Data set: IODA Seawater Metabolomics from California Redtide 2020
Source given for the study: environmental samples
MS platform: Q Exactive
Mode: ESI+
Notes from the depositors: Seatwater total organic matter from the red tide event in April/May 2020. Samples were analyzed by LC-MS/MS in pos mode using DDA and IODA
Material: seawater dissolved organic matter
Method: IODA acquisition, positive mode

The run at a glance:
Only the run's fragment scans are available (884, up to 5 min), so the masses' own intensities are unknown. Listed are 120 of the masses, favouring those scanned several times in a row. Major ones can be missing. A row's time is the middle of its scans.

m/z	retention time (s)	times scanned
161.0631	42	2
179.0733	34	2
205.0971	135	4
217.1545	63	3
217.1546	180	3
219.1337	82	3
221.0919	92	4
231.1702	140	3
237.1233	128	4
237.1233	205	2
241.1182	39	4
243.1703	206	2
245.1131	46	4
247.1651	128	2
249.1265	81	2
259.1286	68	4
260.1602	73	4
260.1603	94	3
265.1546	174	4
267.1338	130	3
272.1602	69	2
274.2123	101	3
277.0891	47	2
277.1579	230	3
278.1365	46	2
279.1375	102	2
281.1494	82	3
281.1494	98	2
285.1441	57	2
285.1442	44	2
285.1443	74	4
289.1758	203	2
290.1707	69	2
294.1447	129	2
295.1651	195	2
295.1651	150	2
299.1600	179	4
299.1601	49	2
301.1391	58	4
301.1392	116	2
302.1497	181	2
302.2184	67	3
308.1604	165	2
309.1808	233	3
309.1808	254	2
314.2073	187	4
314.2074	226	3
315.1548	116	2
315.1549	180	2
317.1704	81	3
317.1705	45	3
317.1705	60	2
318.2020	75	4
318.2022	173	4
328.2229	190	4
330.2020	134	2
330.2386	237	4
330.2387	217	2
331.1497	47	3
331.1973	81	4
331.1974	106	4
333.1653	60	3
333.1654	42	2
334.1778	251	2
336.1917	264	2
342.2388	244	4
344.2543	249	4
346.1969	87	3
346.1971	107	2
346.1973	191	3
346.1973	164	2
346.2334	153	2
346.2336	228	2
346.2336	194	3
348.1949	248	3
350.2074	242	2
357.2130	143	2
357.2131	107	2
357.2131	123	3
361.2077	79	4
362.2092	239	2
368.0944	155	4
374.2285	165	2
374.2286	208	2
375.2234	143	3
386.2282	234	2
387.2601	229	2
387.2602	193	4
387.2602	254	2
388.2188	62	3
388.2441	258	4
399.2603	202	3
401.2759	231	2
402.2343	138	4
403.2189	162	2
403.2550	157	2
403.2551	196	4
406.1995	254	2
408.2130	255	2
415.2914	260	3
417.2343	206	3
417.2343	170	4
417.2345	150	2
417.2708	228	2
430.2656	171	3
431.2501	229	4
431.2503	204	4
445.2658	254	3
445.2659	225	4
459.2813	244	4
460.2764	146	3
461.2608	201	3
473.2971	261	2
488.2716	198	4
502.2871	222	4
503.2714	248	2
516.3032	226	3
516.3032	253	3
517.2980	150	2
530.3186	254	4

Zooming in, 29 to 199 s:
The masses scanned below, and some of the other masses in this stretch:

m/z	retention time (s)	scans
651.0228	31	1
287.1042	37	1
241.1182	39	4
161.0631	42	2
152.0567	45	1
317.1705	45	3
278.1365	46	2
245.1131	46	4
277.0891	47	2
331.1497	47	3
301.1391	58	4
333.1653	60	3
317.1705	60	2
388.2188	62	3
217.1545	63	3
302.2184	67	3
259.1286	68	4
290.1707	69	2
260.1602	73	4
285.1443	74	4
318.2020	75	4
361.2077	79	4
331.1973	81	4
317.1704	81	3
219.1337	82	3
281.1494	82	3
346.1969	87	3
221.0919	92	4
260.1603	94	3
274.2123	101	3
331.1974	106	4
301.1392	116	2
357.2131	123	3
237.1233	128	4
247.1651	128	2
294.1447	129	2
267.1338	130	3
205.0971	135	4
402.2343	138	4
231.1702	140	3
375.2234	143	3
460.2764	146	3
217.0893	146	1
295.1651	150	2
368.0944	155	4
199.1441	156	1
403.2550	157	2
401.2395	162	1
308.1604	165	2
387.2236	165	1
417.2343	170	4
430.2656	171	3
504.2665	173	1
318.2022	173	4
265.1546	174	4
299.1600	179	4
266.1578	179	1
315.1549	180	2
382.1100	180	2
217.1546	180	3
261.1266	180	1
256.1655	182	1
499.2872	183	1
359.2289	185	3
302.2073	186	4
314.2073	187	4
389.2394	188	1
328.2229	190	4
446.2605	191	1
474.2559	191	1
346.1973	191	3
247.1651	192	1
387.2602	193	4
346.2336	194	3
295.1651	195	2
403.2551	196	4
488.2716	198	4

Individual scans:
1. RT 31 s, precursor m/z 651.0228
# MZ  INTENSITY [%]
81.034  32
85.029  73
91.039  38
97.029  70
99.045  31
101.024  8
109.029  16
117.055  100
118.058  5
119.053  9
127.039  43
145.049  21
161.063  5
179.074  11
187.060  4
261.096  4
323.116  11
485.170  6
Fragments with one fitting formula: 145.049 C6H9O4+, 127.039 C6H7O3+, 117.055 C5H9O3+, 109.029 C6H5O2+. No confident formula. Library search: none.

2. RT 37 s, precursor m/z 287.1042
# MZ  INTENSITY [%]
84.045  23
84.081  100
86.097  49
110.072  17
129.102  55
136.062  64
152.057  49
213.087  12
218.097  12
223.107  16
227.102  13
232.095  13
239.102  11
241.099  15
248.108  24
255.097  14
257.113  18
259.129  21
Precursor loses CH2O2 to 241.099, CH4S to 239.102. Fragments with one fitting formula: 136.062 C5H6N5+. Commonly read as 136.062 (protonated adenine), though other structures fit. No confident formula. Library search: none.

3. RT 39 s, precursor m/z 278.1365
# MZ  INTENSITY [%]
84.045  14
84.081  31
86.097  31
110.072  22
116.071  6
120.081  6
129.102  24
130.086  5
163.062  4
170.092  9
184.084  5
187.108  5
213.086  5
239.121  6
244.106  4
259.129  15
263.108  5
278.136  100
Fragments with one fitting formula: 170.092 C7H12N3O2+, 130.086 C6H12NO2+, 116.071 C5H10NO2+, 110.072 C5H8N3+. Commonly read as 110.072 (histidine immonium), though other structures fit. No confident formula. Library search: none.

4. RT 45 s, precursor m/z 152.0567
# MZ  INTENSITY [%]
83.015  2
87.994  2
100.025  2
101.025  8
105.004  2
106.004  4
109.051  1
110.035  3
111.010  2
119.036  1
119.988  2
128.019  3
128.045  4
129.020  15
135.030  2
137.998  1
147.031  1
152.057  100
Composition C5H6N5O+; not identified further.

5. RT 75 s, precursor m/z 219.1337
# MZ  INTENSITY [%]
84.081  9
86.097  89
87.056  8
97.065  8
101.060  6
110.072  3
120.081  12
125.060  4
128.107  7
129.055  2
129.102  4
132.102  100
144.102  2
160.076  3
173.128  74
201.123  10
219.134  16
[M+H]+ of C9H18N2O4; probably Serylleucine, CC(C)CC(NC(=O)C(N)CO)C(=O)O or a near isomer. Likely class: Carboxylic acids and derivatives.
Assigned peaks: 84.081: C5H10N+; 86.097: C5H12N+; 87.056: C3H7N2O+; 97.065: C6H9O+; 101.060: C5H9O2+; 125.060: C7H9O2+; 128.107: C7H14NO+; 132.102: C6H14NO2+; 173.128: C8H17N2O2+; 201.123: C9H17N2O3+; 219.134: C9H19N2O4+ precursor

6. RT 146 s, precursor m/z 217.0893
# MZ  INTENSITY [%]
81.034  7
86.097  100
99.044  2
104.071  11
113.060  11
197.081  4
Fragments with one fitting formula: 113.060 C6H9O2+. No confident formula. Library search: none.

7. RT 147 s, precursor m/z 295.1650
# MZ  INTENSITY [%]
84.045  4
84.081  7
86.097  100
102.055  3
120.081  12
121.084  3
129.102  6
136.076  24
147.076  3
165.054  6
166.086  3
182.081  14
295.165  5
C15H22N2O4, [M+H]+: Ile-Tyr or an isomer (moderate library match). c1(O)ccc(CC(NC(=O)C(N)C(C)CC)C(=O)O)cc1.
Assigned peaks: 84.081: C5H10N+; 86.097: C5H12N+; 136.076: C8H10NO+; 165.054: C9H9O3+; 182.081: C9H12NO3+; 295.165: C15H23N2O4+ precursor

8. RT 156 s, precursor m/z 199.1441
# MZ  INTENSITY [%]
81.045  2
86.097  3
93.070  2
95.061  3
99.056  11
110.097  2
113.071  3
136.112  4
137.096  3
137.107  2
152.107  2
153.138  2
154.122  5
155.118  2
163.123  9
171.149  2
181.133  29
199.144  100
Composition C10H19N2O2+; not identified further.
Assigned peaks: 81.045: C4H5N2+; 86.097: C5H12N+; 93.070: C7H9+; 95.061: C5H7N2+; 99.056: C4H7N2O+; 110.097: C7H12N+; 113.071: C5H9N2O+; 136.112: C9H14N+; 137.096: C9H13O+; 137.107: C8H13N2+; 152.107: C9H14NO+; 153.138: C9H17N2+; 154.122: C9H16NO+; 155.118: C8H15N2O+; 163.123: C10H15N2+; 171.149: C9H19N2O+; 181.133: C10H17N2O+; 199.144: C10H19N2O2+ precursor

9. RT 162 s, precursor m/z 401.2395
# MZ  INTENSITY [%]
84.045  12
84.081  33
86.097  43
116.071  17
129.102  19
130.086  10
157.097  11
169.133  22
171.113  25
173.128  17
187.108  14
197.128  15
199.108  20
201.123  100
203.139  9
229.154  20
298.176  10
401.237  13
Composition C18H33N4O6+; not identified further. Another ion of the same compound would help confirm this.
Assigned peaks: 84.045: C4H6NO+; 84.081: C5H10N+; 86.097: C5H12N+; 116.071: C5H10NO2+; 130.086: C6H12NO2+; 157.097: C7H13N2O2+; 169.133: C9H17N2O+; 171.113: C8H15N2O2+; 173.128: C8H17N2O2+; 187.108: C8H15N2O3+; 197.128: C10H17N2O2+; 199.108: C9H15N2O3+; 201.123: C9H17N2O3+; 203.139: C9H19N2O3+; 229.154: C11H21N2O3+; 298.176: C14H24N3O4+; 401.237: C18H33N4O6+ precursor

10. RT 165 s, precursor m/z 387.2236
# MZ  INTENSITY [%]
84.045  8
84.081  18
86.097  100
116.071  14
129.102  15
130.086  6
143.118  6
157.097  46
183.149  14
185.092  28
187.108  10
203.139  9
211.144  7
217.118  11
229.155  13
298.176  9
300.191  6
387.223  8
C17H31N4O6+; most likely C17H30N4O6 as [M+H]+. No structure assigned. Likely class: Polypeptides.
Assigned peaks: 84.045: C4H6NO+; 84.081: C5H10N+; 86.097: C5H12N+; 116.071: C5H10NO2+; 130.086: C6H12NO2+; 157.097: C7H13N2O2+; 183.149: C10H19N2O+; 185.092: C8H13N2O3+; 187.108: C8H15N2O3+; 203.139: C9H19N2O3+; 211.144: C11H19N2O2+; 217.118: C9H17N2O4+; 229.155: C11H21N2O3+; 298.176: C14H24N3O4+; 300.191: C14H26N3O4+; 387.223: C17H31N4O6+ precursor

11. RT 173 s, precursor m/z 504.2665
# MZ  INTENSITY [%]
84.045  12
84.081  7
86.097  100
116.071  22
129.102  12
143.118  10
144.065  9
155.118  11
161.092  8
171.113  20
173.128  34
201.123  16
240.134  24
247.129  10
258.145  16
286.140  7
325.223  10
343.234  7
C21H38N5O9+; most likely C21H37N5O9 as [M+H]+. No structure assigned.
Assigned peaks: 84.045: C4H6NO+; 84.081: C5H10N+; 86.097: C5H12N+; 116.071: C5H10NO2+; 144.065: C6H10NO3+; 155.118: C8H15N2O+; 161.092: C6H13N2O3+; 171.113: C8H15N2O2+; 173.128: C8H17N2O2+; 201.123: C9H17N2O3+; 240.134: C11H18N3O3+; 247.129: C10H19N2O5+; 258.145: C11H20N3O4+; 286.140: C12H20N3O5+; 343.234: C16H31N4O4+

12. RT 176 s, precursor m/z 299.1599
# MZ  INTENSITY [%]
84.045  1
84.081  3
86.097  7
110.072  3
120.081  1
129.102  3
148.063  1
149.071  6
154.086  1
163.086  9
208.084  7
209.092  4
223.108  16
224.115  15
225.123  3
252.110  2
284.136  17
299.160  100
Composition C14H23N2O5+; not identified further. Another ion of the same compound would help confirm this.
Assigned peaks: 84.045: C4H6NO+; 84.081: C5H10N+; 86.097: C5H12N+; 149.071: C8H9N2O+; 154.086: C8H12NO2+; 163.086: C9H11N2O+; 208.084: C10H12N2O3+•; 209.092: C10H13N2O3+; 223.108: C11H15N2O3+; 224.115: C11H16N2O3+•; 225.123: C11H17N2O3+; 252.110: C12H16N2O4+•; 284.136: C13H20N2O5+•; 299.160: C14H23N2O5+ precursor

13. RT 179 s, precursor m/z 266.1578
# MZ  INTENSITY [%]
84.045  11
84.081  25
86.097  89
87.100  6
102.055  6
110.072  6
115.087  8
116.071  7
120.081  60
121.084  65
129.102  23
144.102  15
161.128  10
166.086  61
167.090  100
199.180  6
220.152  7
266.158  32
C14H21N2O3+; most likely C14H20N2O3 as [M+H]+. No structure assigned. Likely class: Carboxylic acids and derivatives. What was isolated is the M+1 isotope of that ion.

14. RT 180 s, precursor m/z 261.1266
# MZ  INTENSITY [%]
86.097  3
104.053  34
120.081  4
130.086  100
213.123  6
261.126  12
C11H21N2O3S+; most likely C11H20N2O3S as [M+H]+. No structure assigned.
Assigned peaks: 104.053: C4H10NS+; 130.086: C6H12NO2+; 213.123: C10H17N2O3+; 261.126: C11H21N2O3S+ precursor

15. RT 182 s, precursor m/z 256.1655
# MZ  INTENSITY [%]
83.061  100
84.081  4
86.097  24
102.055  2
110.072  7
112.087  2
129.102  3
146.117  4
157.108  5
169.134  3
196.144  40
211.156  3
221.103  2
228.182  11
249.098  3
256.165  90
Composition C12H22N3O3+; not identified further. Another ion of the same compound would help confirm this.
Assigned peaks: 83.061: C4H7N2+; 84.081: C5H10N+; 86.097: C5H12N+; 110.072: C5H8N3+; 196.144: C10H18N3O+; 256.165: C12H22N3O3+ precursor

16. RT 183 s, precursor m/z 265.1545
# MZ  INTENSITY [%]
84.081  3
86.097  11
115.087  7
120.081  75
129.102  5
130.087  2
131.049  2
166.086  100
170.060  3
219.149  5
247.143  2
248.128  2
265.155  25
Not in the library, but it fragments like Glycyl-L-phenylalanine (NCC(=O)NC(Cc1ccccc1)C(=O)O) offset by +42.0470 = +C3H6. 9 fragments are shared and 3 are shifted. Ion C14H21N2O3+, neutral C14H20N2O3. The link is tentative.
Assigned peaks: 84.081: C5H10N+; 86.097: C5H12N+; 131.049: C9H7O+; 166.086: C9H12NO2+; 219.149: C13H19N2O+; 248.128: C14H18NO3+; 265.155: C14H21N2O3+ precursor

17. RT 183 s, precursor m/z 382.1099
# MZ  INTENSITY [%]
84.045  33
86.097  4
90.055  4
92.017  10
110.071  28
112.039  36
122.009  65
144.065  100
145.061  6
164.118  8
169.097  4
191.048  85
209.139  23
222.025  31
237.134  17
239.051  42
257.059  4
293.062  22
C13H24N3O6S2+; most likely C13H23N3O6S2 as [M+H]+. No structure assigned. Likely class: Carboxylic acids and derivatives.
Assigned peaks: 84.045: C4H6NO+; 86.097: C5H12N+; 90.055: C3H8NO2+; 92.017: C2H6NOS+; 110.071: C5H8N3+; 112.039: C5H6NO2+; 144.065: C6H10NO3+; 145.061: C5H9N2O3+; 164.118: C9H14N3+; 169.097: C8H13N2O2+; 191.048: C6H11N2O3S+; 222.025: C7H12NO3S2+; 239.051: C7H15N2O3S2+; 257.059: C10H13N2O4S+; 293.062: C10H17N2O4S2+

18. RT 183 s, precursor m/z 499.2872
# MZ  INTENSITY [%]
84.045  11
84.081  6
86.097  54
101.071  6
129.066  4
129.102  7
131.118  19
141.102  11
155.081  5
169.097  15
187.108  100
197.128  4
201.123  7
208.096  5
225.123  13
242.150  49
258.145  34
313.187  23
C22H39N6O7+; most likely C22H38N6O7 as [M+H]+. No structure assigned. Likely class: Polypeptides.
Assigned peaks: 84.045: C4H6NO+; 84.081: C5H10N+; 86.097: C5H12N+; 101.071: C4H9N2O+; 129.066: C5H9N2O2+; 131.118: C6H15N2O+; 141.102: C7H13N2O+; 155.081: C7H11N2O2+; 169.097: C8H13N2O2+; 187.108: C8H15N2O3+; 197.128: C10H17N2O2+; 201.123: C9H17N2O3+; 208.096: C11H14NO3+; 225.123: C11H17N2O3+; 242.150: C11H20N3O3+; 258.145: C11H20N3O4+; 313.187: C14H25N4O4+

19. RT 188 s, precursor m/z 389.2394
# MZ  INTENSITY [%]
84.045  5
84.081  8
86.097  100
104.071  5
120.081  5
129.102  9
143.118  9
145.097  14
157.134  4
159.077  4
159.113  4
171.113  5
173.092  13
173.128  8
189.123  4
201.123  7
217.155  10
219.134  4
C17H33N4O6+; most likely C17H32N4O6 as [M+H]+. No structure assigned.
Assigned peaks: 84.045: C4H6NO+; 84.081: C5H10N+; 86.097: C5H12N+; 104.071: C4H10NO2+; 145.097: C6H13N2O2+; 159.113: C7H15N2O2+; 171.113: C8H15N2O2+; 173.092: C7H13N2O3+; 173.128: C8H17N2O2+; 189.123: C8H17N2O3+; 201.123: C9H17N2O3+; 217.155: C10H21N2O3+; 219.134: C9H19N2O4+

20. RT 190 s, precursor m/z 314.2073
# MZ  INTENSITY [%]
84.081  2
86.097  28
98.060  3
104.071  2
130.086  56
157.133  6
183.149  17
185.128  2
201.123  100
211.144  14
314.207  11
C15H28N3O4+; most likely C15H27N3O4 as [M+H]+. No structure assigned.
Assigned peaks: 86.097: C5H12N+; 130.086: C6H12NO2+; 157.133: C8H17N2O+; 183.149: C10H19N2O+; 201.123: C9H17N2O3+; 211.144: C11H19N2O2+; 314.207: C15H28N3O4+ precursor

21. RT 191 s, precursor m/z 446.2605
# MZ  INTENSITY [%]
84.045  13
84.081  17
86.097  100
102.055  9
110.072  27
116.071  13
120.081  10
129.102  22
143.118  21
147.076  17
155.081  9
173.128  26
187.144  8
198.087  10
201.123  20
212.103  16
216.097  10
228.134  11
Fragments with one fitting formula: 173.128 C8H17N2O2+, 155.081 C7H11N2O2+, 147.076 C5H11N2O3+, 116.071 C5H10NO2+, 110.072 C5H8N3+, 102.055 C4H8NO2+. Commonly read as 110.072 (histidine immonium), though other structures fit. No confident formula. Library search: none.

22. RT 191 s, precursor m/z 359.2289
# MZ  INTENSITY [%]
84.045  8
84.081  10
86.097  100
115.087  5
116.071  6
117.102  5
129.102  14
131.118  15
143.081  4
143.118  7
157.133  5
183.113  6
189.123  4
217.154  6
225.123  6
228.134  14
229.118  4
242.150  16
C16H31N4O5+; most likely C16H30N4O5 as [M+H]+. No structure assigned. Likely class: Carboxylic acids and derivatives.
Assigned peaks: 84.045: C4H6NO+; 84.081: C5H10N+; 86.097: C5H12N+; 115.087: C5H11N2O+; 116.071: C5H10NO2+; 117.102: C5H13N2O+; 131.118: C6H15N2O+; 143.081: C6H11N2O2+; 157.133: C8H17N2O+; 183.113: C9H15N2O2+; 189.123: C8H17N2O3+; 217.154: C10H21N2O3+; 225.123: C11H17N2O3+; 228.134: C10H18N3O3+; 229.118: C10H17N2O4+; 242.150: C11H20N3O3+
Candidates for C16H30N4O5 [M+H]+, with the chance of each: Ile-Gln-Val, CCC(C)C(N)C(=O)NC(CCC(N)=O)C(=O)NC(C(=O)O)C(C)C 0.18; Leu-Gln-Val, CC(C)CC(N)C(=O)NC(CCC(N)=O)C(=O)NC(C(=O)O)C(C)C 0.11; other 0.71

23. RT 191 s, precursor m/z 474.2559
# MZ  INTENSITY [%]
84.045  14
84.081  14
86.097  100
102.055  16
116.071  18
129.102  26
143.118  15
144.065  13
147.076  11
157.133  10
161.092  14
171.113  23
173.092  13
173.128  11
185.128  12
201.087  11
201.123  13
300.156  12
Ion formula probably C20H36N5O8+. This spectrum alone may not be enough to confirm it.
Assigned peaks: 84.045: C4H6NO+; 84.081: C5H10N+; 86.097: C5H12N+; 102.055: C4H8NO2+; 116.071: C5H10NO2+; 144.065: C6H10NO3+; 147.076: C5H11N2O3+; 157.133: C8H17N2O+; 161.092: C6H13N2O3+; 171.113: C8H15N2O2+; 173.092: C7H13N2O3+; 173.128: C8H17N2O2+; 185.128: C9H17N2O2+; 201.087: C8H13N2O4+; 201.123: C9H17N2O3+; 300.156: C13H22N3O5+

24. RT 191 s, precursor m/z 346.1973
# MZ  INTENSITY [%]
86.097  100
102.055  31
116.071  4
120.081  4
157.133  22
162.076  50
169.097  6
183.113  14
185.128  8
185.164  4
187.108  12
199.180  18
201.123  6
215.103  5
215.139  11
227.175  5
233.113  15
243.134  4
C15H28N3O6+; most likely C15H27N3O6 as [M+H]+. No structure assigned.
Assigned peaks: 86.097: C5H12N+; 102.055: C4H8NO2+; 157.133: C8H17N2O+; 162.076: C6H12NO4+; 169.097: C8H13N2O2+; 183.113: C9H15N2O2+; 185.128: C9H17N2O2+; 187.108: C8H15N2O3+; 199.180: C11H23N2O+; 201.123: C9H17N2O3+; 215.103: C9H15N2O4+; 215.139: C10H19N2O3+; 227.175: C12H23N2O2+; 233.113: C9H17N2O5+; 243.134: C11H19N2O4+

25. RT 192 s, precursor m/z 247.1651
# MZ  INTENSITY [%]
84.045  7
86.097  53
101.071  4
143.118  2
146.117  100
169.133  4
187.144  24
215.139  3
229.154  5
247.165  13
C11H23N2O4+; most likely C11H22N2O4 as [M+H]+. No structure assigned. Likely class: Carboxylic acids and derivatives.
Assigned peaks: 84.045: C4H6NO+; 86.097: C5H12N+; 101.071: C4H9N2O+; 146.117: C7H16NO2+; 169.133: C9H17N2O+; 187.144: C9H19N2O2+; 229.154: C11H21N2O3+; 247.165: C11H23N2O4+ precursor
Candidates for C11H22N2O4 [M+H]+, with the chance of each: CCC(C)C(NC(=O)C(N)C(C)O)C(=O)OC (in silico) 0.07; COC(=O)C(CC(C)C)NC(=O)C(N)C(C)O (in silico) 0.06; other 0.87

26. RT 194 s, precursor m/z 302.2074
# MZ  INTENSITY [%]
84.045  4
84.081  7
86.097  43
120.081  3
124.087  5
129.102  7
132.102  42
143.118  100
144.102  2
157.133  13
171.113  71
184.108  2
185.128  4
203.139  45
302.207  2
C14H28N3O4+; most likely C14H27N3O4 as [M+H]+. No structure assigned.
Assigned peaks: 84.045: C4H6NO+; 84.081: C5H10N+; 86.097: C5H12N+; 124.087: C6H10N3+; 132.102: C6H14NO2+; 157.133: C8H17N2O+; 171.113: C8H15N2O2+; 203.139: C9H19N2O3+; 302.207: C14H28N3O4+ precursor
Candidates for C14H27N3O4 [M+H]+, with the chance of each: Ala-Val-Leu, CC(C)CC(NC(=O)C(NC(=O)C(C)N)C(C)C)C(=O)O 0.09; Ala-Val-Ile, CCC(C)C(NC(=O)C(NC(=O)C(C)N)C(C)C)C(=O)O 0.06; other 0.85

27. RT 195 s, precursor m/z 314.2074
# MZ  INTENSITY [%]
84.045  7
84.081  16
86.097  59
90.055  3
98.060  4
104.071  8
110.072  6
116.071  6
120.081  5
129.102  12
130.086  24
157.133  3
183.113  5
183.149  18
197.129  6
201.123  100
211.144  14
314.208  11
C15H28N3O4+; most likely C15H27N3O4 as [M+H]+. No structure assigned.
Assigned peaks: 84.045: C4H6NO+; 84.081: C5H10N+; 86.097: C5H12N+; 98.060: C5H8NO+; 104.071: C4H10NO2+; 110.072: C5H8N3+; 116.071: C5H10NO2+; 130.086: C6H12NO2+; 183.113: C9H15N2O2+; 183.149: C10H19N2O+; 197.129: C10H17N2O2+; 201.123: C9H17N2O3+; 211.144: C11H19N2O2+; 314.208: C15H28N3O4+ precursor

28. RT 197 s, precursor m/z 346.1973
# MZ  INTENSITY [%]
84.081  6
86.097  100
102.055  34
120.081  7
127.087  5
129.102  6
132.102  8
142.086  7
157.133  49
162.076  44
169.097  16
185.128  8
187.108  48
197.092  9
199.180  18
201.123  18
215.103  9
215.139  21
C15H28N3O6+; most likely C15H27N3O6 as [M+H]+. No structure assigned.
Assigned peaks: 84.081: C5H10N+; 86.097: C5H12N+; 102.055: C4H8NO2+; 127.087: C6H11N2O+; 132.102: C6H14NO2+; 142.086: C7H12NO2+; 157.133: C8H17N2O+; 162.076: C6H12NO4+; 169.097: C8H13N2O2+; 185.128: C9H17N2O2+; 187.108: C8H15N2O3+; 197.092: C9H13N2O3+; 199.180: C11H23N2O+; 201.123: C9H17N2O3+; 215.103: C9H15N2O4+; 215.139: C10H19N2O3+

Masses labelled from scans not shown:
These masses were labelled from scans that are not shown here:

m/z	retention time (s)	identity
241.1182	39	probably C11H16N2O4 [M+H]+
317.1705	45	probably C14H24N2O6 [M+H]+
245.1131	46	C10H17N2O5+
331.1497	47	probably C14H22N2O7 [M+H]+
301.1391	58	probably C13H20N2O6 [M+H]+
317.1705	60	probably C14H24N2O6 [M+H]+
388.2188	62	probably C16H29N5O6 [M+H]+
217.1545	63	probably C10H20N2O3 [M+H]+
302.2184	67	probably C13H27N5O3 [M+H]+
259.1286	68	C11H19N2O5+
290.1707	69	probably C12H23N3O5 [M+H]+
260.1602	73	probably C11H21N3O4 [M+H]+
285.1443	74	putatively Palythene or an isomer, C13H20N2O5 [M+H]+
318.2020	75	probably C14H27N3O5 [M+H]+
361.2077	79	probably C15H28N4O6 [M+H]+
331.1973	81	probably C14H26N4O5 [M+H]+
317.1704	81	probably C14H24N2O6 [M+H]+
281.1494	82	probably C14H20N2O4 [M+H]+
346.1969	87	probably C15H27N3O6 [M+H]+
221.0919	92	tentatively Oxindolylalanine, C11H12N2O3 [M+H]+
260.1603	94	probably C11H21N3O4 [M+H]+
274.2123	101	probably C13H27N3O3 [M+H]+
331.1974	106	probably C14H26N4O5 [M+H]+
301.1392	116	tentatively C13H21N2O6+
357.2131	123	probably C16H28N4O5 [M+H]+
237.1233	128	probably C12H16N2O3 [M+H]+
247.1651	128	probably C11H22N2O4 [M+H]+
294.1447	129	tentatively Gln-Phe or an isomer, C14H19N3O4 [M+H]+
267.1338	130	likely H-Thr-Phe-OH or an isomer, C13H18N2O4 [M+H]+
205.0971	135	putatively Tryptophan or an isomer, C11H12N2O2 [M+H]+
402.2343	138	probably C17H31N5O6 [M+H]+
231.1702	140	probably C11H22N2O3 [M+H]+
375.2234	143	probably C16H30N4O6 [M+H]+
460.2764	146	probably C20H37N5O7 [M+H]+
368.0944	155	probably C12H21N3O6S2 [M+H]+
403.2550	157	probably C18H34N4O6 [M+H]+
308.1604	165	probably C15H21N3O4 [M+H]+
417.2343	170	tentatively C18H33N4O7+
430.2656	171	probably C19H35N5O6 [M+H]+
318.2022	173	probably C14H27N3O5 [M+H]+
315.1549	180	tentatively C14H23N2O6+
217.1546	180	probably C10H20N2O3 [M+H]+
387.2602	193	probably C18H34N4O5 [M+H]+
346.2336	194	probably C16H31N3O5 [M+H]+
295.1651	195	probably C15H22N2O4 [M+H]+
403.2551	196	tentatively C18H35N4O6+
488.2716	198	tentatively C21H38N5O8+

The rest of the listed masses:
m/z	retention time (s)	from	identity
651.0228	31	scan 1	no label
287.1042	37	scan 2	no label
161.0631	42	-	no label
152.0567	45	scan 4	probably C5H6N5O+
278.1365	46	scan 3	no label
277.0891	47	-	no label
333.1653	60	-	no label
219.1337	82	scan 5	likely Serylleucine or an isomer, C9H18N2O4 [M+H]+
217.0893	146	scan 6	no label
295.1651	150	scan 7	tentatively Ile-Tyr or an isomer, C15H22N2O4 [M+H]+
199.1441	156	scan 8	C10H19N2O2+
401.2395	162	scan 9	probably C18H33N4O6+
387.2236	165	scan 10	probably C17H30N4O6 [M+H]+
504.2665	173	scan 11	probably C21H37N5O9 [M+H]+
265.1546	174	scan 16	C14H21N2O3+
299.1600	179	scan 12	probably C14H23N2O5+
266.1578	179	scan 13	perhaps an isotope peak of C14H21N2O3+
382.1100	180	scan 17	probably C13H23N3O6S2 [M+H]+
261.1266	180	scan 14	probably C11H20N2O3S [M+H]+
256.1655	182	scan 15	probably C12H22N3O3+
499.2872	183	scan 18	probably C22H38N6O7 [M+H]+
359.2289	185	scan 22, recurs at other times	probably C16H30N4O5 [M+H]+ (perhaps background, or a peak's tail)
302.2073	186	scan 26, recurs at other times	probably C14H27N3O4 [M+H]+ (perhaps background, or a peak's tail)
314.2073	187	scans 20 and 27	probably C15H27N3O4 [M+H]+
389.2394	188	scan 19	probably C17H32N4O6 [M+H]+
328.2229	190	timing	probably [M+H-H2O]+ of the molecule that gives 346.2336 (C16H31N3O5)
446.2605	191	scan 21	no label
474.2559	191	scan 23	tentatively C20H36N5O8+
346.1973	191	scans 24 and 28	probably C15H27N3O6 [M+H]+
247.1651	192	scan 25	probably C11H22N2O4 [M+H]+

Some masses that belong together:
- At 194 s, 2 masses probably come from one molecule, C16H31N3O5: 346.2336 [M+H]+ and 328.2229 [M+H-H2O]+.